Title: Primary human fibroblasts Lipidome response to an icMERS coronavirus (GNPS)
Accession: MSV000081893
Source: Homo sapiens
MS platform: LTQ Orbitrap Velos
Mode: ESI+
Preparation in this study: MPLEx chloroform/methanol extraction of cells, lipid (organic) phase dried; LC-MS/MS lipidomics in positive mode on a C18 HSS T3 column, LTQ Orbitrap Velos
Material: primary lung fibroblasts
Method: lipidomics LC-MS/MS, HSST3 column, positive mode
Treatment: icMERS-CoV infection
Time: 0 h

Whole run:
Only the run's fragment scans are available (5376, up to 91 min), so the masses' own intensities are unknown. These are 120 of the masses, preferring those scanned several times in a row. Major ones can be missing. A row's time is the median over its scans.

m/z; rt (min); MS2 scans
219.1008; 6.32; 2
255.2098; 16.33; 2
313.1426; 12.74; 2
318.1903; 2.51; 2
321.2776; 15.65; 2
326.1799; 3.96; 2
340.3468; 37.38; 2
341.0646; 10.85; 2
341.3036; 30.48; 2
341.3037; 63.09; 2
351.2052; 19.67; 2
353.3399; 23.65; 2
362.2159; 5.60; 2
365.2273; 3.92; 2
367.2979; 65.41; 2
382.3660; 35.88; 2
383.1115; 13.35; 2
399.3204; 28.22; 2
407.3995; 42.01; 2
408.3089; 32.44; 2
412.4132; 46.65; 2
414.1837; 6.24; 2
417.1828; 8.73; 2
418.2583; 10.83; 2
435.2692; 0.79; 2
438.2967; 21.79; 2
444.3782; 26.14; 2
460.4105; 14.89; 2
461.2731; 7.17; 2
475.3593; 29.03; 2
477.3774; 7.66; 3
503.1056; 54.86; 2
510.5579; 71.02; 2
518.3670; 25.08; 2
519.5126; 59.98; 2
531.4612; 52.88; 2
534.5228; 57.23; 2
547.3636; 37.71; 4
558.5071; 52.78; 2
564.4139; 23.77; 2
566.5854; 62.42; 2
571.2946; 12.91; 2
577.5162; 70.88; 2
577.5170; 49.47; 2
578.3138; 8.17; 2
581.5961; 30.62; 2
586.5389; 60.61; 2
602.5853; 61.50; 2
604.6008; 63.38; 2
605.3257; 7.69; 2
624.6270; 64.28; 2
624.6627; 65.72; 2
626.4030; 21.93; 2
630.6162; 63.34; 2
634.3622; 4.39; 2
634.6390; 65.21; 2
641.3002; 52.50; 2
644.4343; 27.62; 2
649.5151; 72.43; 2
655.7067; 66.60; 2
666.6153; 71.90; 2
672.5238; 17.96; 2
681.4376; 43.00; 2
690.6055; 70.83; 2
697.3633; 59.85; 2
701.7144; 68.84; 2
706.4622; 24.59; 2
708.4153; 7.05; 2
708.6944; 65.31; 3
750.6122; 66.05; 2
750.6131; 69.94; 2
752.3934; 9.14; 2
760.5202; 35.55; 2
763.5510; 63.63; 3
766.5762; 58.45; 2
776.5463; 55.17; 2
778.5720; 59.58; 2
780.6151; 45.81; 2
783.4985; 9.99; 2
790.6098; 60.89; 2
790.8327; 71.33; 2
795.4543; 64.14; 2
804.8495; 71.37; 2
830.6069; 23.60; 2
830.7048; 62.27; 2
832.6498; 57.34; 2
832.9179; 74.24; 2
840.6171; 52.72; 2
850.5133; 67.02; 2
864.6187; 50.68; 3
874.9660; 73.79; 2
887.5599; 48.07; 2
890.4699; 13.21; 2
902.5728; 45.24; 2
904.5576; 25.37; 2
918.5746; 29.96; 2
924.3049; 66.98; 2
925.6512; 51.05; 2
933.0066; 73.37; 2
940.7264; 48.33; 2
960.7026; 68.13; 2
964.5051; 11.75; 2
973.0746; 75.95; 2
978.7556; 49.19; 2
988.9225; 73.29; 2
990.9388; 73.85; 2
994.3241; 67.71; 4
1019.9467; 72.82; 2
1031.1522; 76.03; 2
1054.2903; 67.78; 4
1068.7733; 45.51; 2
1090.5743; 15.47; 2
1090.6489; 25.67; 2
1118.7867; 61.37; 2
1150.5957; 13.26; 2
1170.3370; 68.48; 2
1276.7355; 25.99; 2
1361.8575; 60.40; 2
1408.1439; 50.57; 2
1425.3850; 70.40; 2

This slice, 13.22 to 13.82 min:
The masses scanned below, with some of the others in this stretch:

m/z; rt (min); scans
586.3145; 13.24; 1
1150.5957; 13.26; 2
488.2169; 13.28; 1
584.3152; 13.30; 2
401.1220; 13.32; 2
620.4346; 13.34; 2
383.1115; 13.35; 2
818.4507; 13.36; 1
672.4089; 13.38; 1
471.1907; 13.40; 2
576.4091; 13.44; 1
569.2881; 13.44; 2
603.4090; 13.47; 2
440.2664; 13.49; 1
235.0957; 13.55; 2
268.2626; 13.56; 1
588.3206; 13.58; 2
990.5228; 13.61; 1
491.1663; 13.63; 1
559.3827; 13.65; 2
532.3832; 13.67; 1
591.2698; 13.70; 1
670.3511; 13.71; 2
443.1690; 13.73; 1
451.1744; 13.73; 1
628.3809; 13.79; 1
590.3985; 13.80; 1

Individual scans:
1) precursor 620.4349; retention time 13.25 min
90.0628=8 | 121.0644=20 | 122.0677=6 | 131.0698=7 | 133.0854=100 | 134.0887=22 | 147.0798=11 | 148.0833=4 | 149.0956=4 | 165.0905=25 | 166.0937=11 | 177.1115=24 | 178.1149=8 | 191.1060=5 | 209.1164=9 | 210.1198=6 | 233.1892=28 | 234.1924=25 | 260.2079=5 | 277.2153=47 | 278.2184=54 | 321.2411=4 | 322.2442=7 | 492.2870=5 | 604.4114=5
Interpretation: Ion C32H62NO10+, likely [M+NH4]+ of C32H58O10; structure open. Estimated probability 0.97.
Assigned peaks: 321.2411 C20H33O3+ | 277.2153 C18H29O2+ | 233.1892 C16H25O+ | 209.1164 C12H17O3+ | 191.1060 C12H15O2+ | 177.1115 C8H17O4+ | 165.0905 C10H13O2+ | 149.0956 C10H13O+ | 147.0798 C10H11O+ | 133.0854 C6H13O3+ | 131.0698 C6H11O3+ | 121.0644 C8H9O+
Ranked candidates for C32H58O10 [M+NH4]+: 44% Igepal CA, CC(C)(C)CC(C)(C)c1ccc(OCCOCCOCCOCCOCCOCCOCCOCCOCCO)cc1 | 8% CCCCCCCCc1ccc(OCCOCCOCCOCCOCCOCCOCCOCCOCCO)cc1 | 48% none of these

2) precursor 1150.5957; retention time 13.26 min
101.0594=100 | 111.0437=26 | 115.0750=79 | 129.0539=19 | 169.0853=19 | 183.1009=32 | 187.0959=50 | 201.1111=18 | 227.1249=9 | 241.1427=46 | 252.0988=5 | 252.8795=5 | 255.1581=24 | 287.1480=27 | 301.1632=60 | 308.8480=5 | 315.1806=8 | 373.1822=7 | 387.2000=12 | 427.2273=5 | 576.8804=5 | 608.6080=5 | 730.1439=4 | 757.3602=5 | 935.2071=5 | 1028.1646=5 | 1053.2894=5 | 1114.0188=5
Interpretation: By mass alone: 115.0750 C6H11O2+, 111.0437 C6H7O2+, 101.0594 C5H9O2+.

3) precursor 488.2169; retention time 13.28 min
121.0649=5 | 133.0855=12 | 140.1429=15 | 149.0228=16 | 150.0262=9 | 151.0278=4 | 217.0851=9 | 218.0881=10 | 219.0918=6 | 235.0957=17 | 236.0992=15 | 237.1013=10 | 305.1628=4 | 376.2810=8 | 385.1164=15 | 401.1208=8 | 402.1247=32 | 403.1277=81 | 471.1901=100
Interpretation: Losses from the precursor: NH3 to 471.1901. By mass alone: 140.1429 C9H18N+, 133.0855 C6H13O3+.

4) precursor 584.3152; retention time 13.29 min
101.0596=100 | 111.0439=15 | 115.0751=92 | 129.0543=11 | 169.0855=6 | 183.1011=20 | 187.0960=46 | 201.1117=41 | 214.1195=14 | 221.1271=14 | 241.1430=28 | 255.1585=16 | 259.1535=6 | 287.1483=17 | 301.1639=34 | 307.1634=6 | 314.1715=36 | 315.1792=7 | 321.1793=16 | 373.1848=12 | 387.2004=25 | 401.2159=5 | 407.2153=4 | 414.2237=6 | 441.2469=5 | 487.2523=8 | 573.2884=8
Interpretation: By mass alone: 129.0543 C6H9O3+, 115.0751 C6H11O2+, 111.0439 C6H7O2+, 101.0596 C5H9O2+.

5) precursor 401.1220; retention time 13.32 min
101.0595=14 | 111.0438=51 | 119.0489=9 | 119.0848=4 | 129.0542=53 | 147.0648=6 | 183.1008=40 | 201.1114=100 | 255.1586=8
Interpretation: Ranked ion formulas (unconfirmed): C21H21O8+, score 0.88. The first would be C21H20O8 as [M+H]+. Assuming C21H21O8+: fragments: 183.1008 C10H15O3+, 147.0648 C6H11O4+, 129.0542 C6H9O3+, 119.0848 C9H11+, 119.0489 C8H7O+, 111.0438 C6H7O2+, 101.0595 C5H9O2+.

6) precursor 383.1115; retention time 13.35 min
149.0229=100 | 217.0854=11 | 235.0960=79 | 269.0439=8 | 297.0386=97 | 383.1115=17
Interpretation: Tentative composition C21H19O7+. Estimated probability 0.64.
Assigned peaks: 383.1115 C21H19O7+ (precursor) | 297.0386 C16H9O6+ (C5H10O lost) | 269.0439 C15H9O5+ (C6H10O2 lost) | 235.0960 C13H15O4+ (C8H4O3 lost) | 217.0854 C13H13O3+ (C8H6O4 lost) | 149.0229 C8H5O3+

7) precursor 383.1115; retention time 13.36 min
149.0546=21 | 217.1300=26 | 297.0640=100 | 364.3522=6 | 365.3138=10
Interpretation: Unknown.

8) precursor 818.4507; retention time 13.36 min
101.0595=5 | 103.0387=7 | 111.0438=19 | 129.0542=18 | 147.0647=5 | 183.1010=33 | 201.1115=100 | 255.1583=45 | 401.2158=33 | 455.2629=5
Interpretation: Tentatively O=C1CCCCC(=O)OCCCCOC(=O)CCCCC(=O)OCCCCOC(=O)CCCCC(=O)OCCCCOC(=O)CCCCC(=O)OCCCCO1 (C40H64O16, [M+NH4]+). Estimated probability 0.61.
Assigned peaks: 455.2629 C24H39O8+ | 401.2158 C20H33O8+ | 255.1583 C14H23O4+ | 201.1115 C10H17O4+ | 183.1010 C10H15O3+ | 147.0647 C6H11O4+ | 129.0542 C6H9O3+ | 111.0438 C6H7O2+ | 103.0387 C4H7O3+ | 101.0595 C5H9O2+
Ranked candidates for C40H64O16 [M+NH4]+: 61% O=C1CCCCC(=O)OCCCCOC(=O)CCCCC(=O)OCCCCOC(=O)CCCCC(=O)OCCCCOC(=O)CCCCC(=O)OCCCCO1 | 39% none of these

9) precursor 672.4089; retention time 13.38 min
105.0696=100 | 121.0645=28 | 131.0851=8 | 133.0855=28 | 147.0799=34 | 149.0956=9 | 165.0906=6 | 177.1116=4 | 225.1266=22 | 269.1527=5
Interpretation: Ion C38H58NO9+, likely [M+NH4]+ of C38H54O9; structure open. Estimated probability 0.74.
Assigned peaks: 269.1527 C18H21O2+ | 225.1266 C16H17O+ | 165.0906 C10H13O2+ | 149.0956 C10H13O+ | 147.0799 C10H11O+ | 131.0851 C10H11+ | 121.0645 C8H9O+ | 105.0696 C8H9+
Ranked candidates for C38H54O9 [M+NH4]+: 15% CC(OCCOCCOCCOCCOCCOCCOCCOCCOc1ccc(C(C)c2ccccc2)cc1)c1ccccc1 (in silico) | 85% none of these

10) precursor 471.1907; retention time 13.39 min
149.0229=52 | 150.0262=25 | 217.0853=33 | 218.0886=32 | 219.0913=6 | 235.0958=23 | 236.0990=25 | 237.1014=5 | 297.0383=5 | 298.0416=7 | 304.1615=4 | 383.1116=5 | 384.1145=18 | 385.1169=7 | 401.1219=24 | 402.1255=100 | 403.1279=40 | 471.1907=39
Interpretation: Ranked ion formulas (unconfirmed): C25H28FN2O6+, score 0.21.

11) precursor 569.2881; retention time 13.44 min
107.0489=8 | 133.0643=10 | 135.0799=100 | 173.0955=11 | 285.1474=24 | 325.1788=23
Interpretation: [M+H]+ of C36H40O6; a weak lead is CC(C)(c1ccc(O)cc1)c1ccc(OCC(O)COc2ccc(C(C)(C)c3ccc(OCC4CO4)cc3)cc2)cc1 or something close to it. Estimated probability 0.51. Likely class: Benzene and substituted derivatives.
Assigned peaks: 325.1788 C21H25O3+ | 285.1474 C18H21O3+ | 173.0955 C12H13O+ | 135.0799 C9H11O+ | 133.0643 C9H9O+ | 107.0489 C7H7O+

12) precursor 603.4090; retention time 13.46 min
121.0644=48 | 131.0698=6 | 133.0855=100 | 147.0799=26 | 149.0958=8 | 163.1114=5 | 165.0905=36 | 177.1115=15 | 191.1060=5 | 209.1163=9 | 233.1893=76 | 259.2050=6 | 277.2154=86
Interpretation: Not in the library, but it fragments like Nonoxynol-9 (CCCCCCCCCc1ccc(OCCOCCOCCOCCOCCOCCOCCOCCOCCO)cc1) offset by -14.0157 = -CH2. That gives C32H58O10 ([M+H]+). Reads as one CH2 fewer (demethylated form or lower homolog). The scaffold is a hypothesis.
Assigned peaks: 277.2154 C18H29O2+ | 233.1893 C16H25O+ | 209.1163 C12H17O3+ | 177.1115 C8H17O4+ | 165.0905 C10H13O2+ | 147.0799 C10H11O+ | 133.0855 C6H13O3+ | 121.0644 C8H9O+

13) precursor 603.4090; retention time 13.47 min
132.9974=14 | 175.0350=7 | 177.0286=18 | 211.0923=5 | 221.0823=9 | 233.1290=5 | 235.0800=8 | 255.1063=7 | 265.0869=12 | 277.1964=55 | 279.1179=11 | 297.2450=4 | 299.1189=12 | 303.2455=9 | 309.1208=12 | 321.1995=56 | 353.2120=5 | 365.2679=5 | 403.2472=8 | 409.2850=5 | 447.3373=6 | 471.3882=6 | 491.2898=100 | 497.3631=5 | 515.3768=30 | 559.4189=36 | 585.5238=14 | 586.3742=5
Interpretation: Tentative composition C32H59O10+. A better scan would help confirm this.

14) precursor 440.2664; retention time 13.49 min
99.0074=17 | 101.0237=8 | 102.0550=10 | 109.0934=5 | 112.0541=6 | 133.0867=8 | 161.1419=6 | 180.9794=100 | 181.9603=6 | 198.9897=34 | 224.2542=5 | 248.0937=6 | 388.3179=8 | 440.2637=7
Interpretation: Tentatively Docusate, CCCCC(CC)COC(=O)CC(C(=O)OCC(CC)CCCC)S(=O)(=O)O (C20H38O7S, [M+NH4]+). Estimated probability 0.50.
Assigned peaks: 440.2637 C20H42NO7S+ (precursor) | 198.9897 C4H7O7S+ | 180.9794 C4H5O6S+ | 101.0237 C4H5O3+ | 99.0074 C4H3O3+
Ranked candidates for C20H38O7S [M+NH4]+: 50% Docusate, CCCCC(CC)COC(=O)CC(C(=O)OCC(CC)CCCC)S(=O)(=O)O | 8% 1,4-dioctoxy-1,4-dioxobutane-2-sulfonic acid, CCCCCCCCOC(=O)CC(C(=O)OCCCCCCCC)S(=O)(=O)O | 6% CCCC(C)C(CC)OC(=O)CC(C(=O)OC(CC)C(C)CCC)S(=O)(=O)O | 5% 1,4-di(octan-2-yloxy)-1,4-dioxobutane-2-sulfonic acid, CCCCCCC(C)OC(=O)CC(C(=O)OC(C)CCCCCC)S(=O)(=O)O | 4% 1,4-di(octan-3-yloxy)-1,4-dioxobutane-2-sulfonic acid, CCCCCC(CC)OC(=O)CC(C(=O)OC(CC)CCCCC)S(=O)(=O)O | 27% none of these

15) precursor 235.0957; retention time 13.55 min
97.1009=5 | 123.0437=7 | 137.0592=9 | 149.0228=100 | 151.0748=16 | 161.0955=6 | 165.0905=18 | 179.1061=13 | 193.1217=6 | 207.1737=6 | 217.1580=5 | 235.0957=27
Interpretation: Ion C13H15O4+, likely [M+H]+ of C13H14O4; structure open. Estimated probability 0.72.
Assigned peaks: 235.0957 C13H15O4+ (precursor) | 179.1061 C11H15O2+ (C2O2 lost) | 165.0905 C10H13O2+ (C3H2O2 lost) | 161.0955 C11H13O+ (C2H2O3 lost) | 151.0748 C9H11O2+ (C4H4O2 lost) | 149.0228 C8H5O3+ (C5H10O lost) | 137.0592 C8H9O2+ (C5H6O2 lost) | 123.0437 C7H7O2+ (C6H8O2 lost)

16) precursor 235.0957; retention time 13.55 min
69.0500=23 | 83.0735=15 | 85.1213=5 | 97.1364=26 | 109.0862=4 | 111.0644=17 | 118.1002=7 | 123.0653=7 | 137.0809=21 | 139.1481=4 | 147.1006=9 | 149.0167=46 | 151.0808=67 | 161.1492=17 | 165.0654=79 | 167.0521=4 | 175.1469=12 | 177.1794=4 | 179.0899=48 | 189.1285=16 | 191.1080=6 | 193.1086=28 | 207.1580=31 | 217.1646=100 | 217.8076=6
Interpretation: The ion is C13H15O4+. A better scan would help confirm this. Some main peaks are unassigned, so the spectrum may be mixed.

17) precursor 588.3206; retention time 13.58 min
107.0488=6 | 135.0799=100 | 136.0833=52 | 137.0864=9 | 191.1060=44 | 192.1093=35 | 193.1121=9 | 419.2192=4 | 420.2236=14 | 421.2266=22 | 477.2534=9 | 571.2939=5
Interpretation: By mass alone: 135.0799 C9H11O+, 107.0488 C7H7O+.

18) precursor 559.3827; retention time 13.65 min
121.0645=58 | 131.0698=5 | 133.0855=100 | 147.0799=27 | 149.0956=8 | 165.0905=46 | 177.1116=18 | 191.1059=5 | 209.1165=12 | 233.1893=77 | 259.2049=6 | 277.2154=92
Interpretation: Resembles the [M+H]+ spectrum of Nonoxynol-9 (CCCCCCCCCc1ccc(OCCOCCOCCOCCOCCOCCOCCOCCOCCO)cc1, m/z 617.4259); the precursor differs by -C3H6O. So [M+H]+ of C30H54O9. The scaffold is a hypothesis.
Assigned peaks: 277.2154 C18H29O2+ | 233.1893 C16H25O+ | 209.1165 C12H17O3+ | 177.1116 C8H17O4+ | 165.0905 C10H13O2+ | 147.0799 C10H11O+ | 133.0855 C6H13O3+ | 121.0645 C8H9O+

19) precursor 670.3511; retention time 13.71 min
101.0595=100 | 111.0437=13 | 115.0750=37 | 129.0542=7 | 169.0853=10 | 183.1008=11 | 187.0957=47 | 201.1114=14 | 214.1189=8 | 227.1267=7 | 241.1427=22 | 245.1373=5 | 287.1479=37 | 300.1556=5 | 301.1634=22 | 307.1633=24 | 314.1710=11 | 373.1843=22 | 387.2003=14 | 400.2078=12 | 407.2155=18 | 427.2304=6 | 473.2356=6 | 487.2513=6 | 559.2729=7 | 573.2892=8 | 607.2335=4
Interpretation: By mass alone: 129.0542 C6H9O3+, 115.0750 C6H11O2+, 111.0437 C6H7O2+, 101.0595 C5H9O2+.

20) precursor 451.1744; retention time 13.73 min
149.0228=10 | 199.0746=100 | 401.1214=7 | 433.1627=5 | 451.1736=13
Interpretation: Tentative composition C26H27O7+. Estimated probability 0.51.
Assigned peaks: 451.1736 C26H27O7+ (precursor) | 433.1627 C26H25O6+ (H2O lost) | 199.0746 C13H11O2+ | 149.0228 C8H5O3+
Ranked candidates for C26H26O7 [M+H]+: 16% O=C1C=CCC(C(O)C(OC(c2ccccc2)C(O)C2CC=CC(=O)O2)c2ccccc2)O1 | 4% O=C1C=CCC(C(OC(C2CC=CC(=O)O2)C(O)c2ccccc2)C(O)c2ccccc2)O1 | 80% none of these

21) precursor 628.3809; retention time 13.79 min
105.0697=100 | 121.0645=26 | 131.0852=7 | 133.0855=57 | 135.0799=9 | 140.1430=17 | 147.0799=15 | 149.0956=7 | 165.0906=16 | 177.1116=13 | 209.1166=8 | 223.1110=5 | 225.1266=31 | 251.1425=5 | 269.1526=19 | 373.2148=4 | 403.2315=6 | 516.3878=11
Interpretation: Ranked ion formulas (unconfirmed): C36H54NO8+, score 0.40. By mass alone: 149.0956 C10H13O+, 140.1430 C9H18N+, 135.0799 C9H11O+, 133.0855 C6H13O3+, 131.0852 C10H11+, 121.0645 C8H9O+, 105.0697 C8H9+. Often a marker: 133.0855 (polyethylene glycol unit); isomers are possible.

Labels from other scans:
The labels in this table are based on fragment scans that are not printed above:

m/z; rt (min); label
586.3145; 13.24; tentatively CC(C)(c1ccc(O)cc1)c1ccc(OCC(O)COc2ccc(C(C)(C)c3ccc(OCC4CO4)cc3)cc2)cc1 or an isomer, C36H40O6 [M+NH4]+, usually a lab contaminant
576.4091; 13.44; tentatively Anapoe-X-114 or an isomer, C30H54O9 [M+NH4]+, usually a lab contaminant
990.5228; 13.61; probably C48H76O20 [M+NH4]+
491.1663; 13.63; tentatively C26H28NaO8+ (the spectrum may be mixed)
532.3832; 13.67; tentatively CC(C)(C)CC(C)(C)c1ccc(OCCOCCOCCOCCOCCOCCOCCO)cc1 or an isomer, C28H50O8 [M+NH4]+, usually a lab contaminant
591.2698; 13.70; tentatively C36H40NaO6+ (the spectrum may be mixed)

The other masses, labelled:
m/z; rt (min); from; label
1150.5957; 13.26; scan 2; unknown
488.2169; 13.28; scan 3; unknown
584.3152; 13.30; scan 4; unknown
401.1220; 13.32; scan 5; unknown
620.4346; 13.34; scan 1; probably C32H58O10 [M+NH4]+
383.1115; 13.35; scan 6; tentatively C21H19O7+
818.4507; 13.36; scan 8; tentatively O=C1CCCCC(=O)OCCCCOC(=O)CCCCC(=O)OCCCCOC(=O)CCCCC(=O)OCCCCOC(=O)CCCCC(=O)OCCCCO1, C40H64O16 [M+NH4]+, usually a lab contaminant
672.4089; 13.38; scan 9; probably C38H54O9 [M+NH4]+
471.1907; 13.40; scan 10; unknown
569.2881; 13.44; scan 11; tentatively CC(C)(c1ccc(O)cc1)c1ccc(OCC(O)COc2ccc(C(C)(C)c3ccc(OCC4CO4)cc3)cc2)cc1 or an isomer, C36H40O6 [M+H]+, usually a lab contaminant
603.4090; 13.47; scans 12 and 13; probably C32H58O10 [M+H]+
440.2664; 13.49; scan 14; tentatively Docusate, C20H38O7S [M+NH4]+, usually a lab contaminant
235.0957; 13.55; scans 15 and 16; probably C13H14O4 [M+H]+
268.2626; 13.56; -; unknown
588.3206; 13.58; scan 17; unknown
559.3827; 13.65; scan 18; probably C30H54O9 [M+H]+
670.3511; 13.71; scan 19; unknown
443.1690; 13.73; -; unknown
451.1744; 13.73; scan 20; tentatively C26H27O7+
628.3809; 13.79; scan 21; unknown
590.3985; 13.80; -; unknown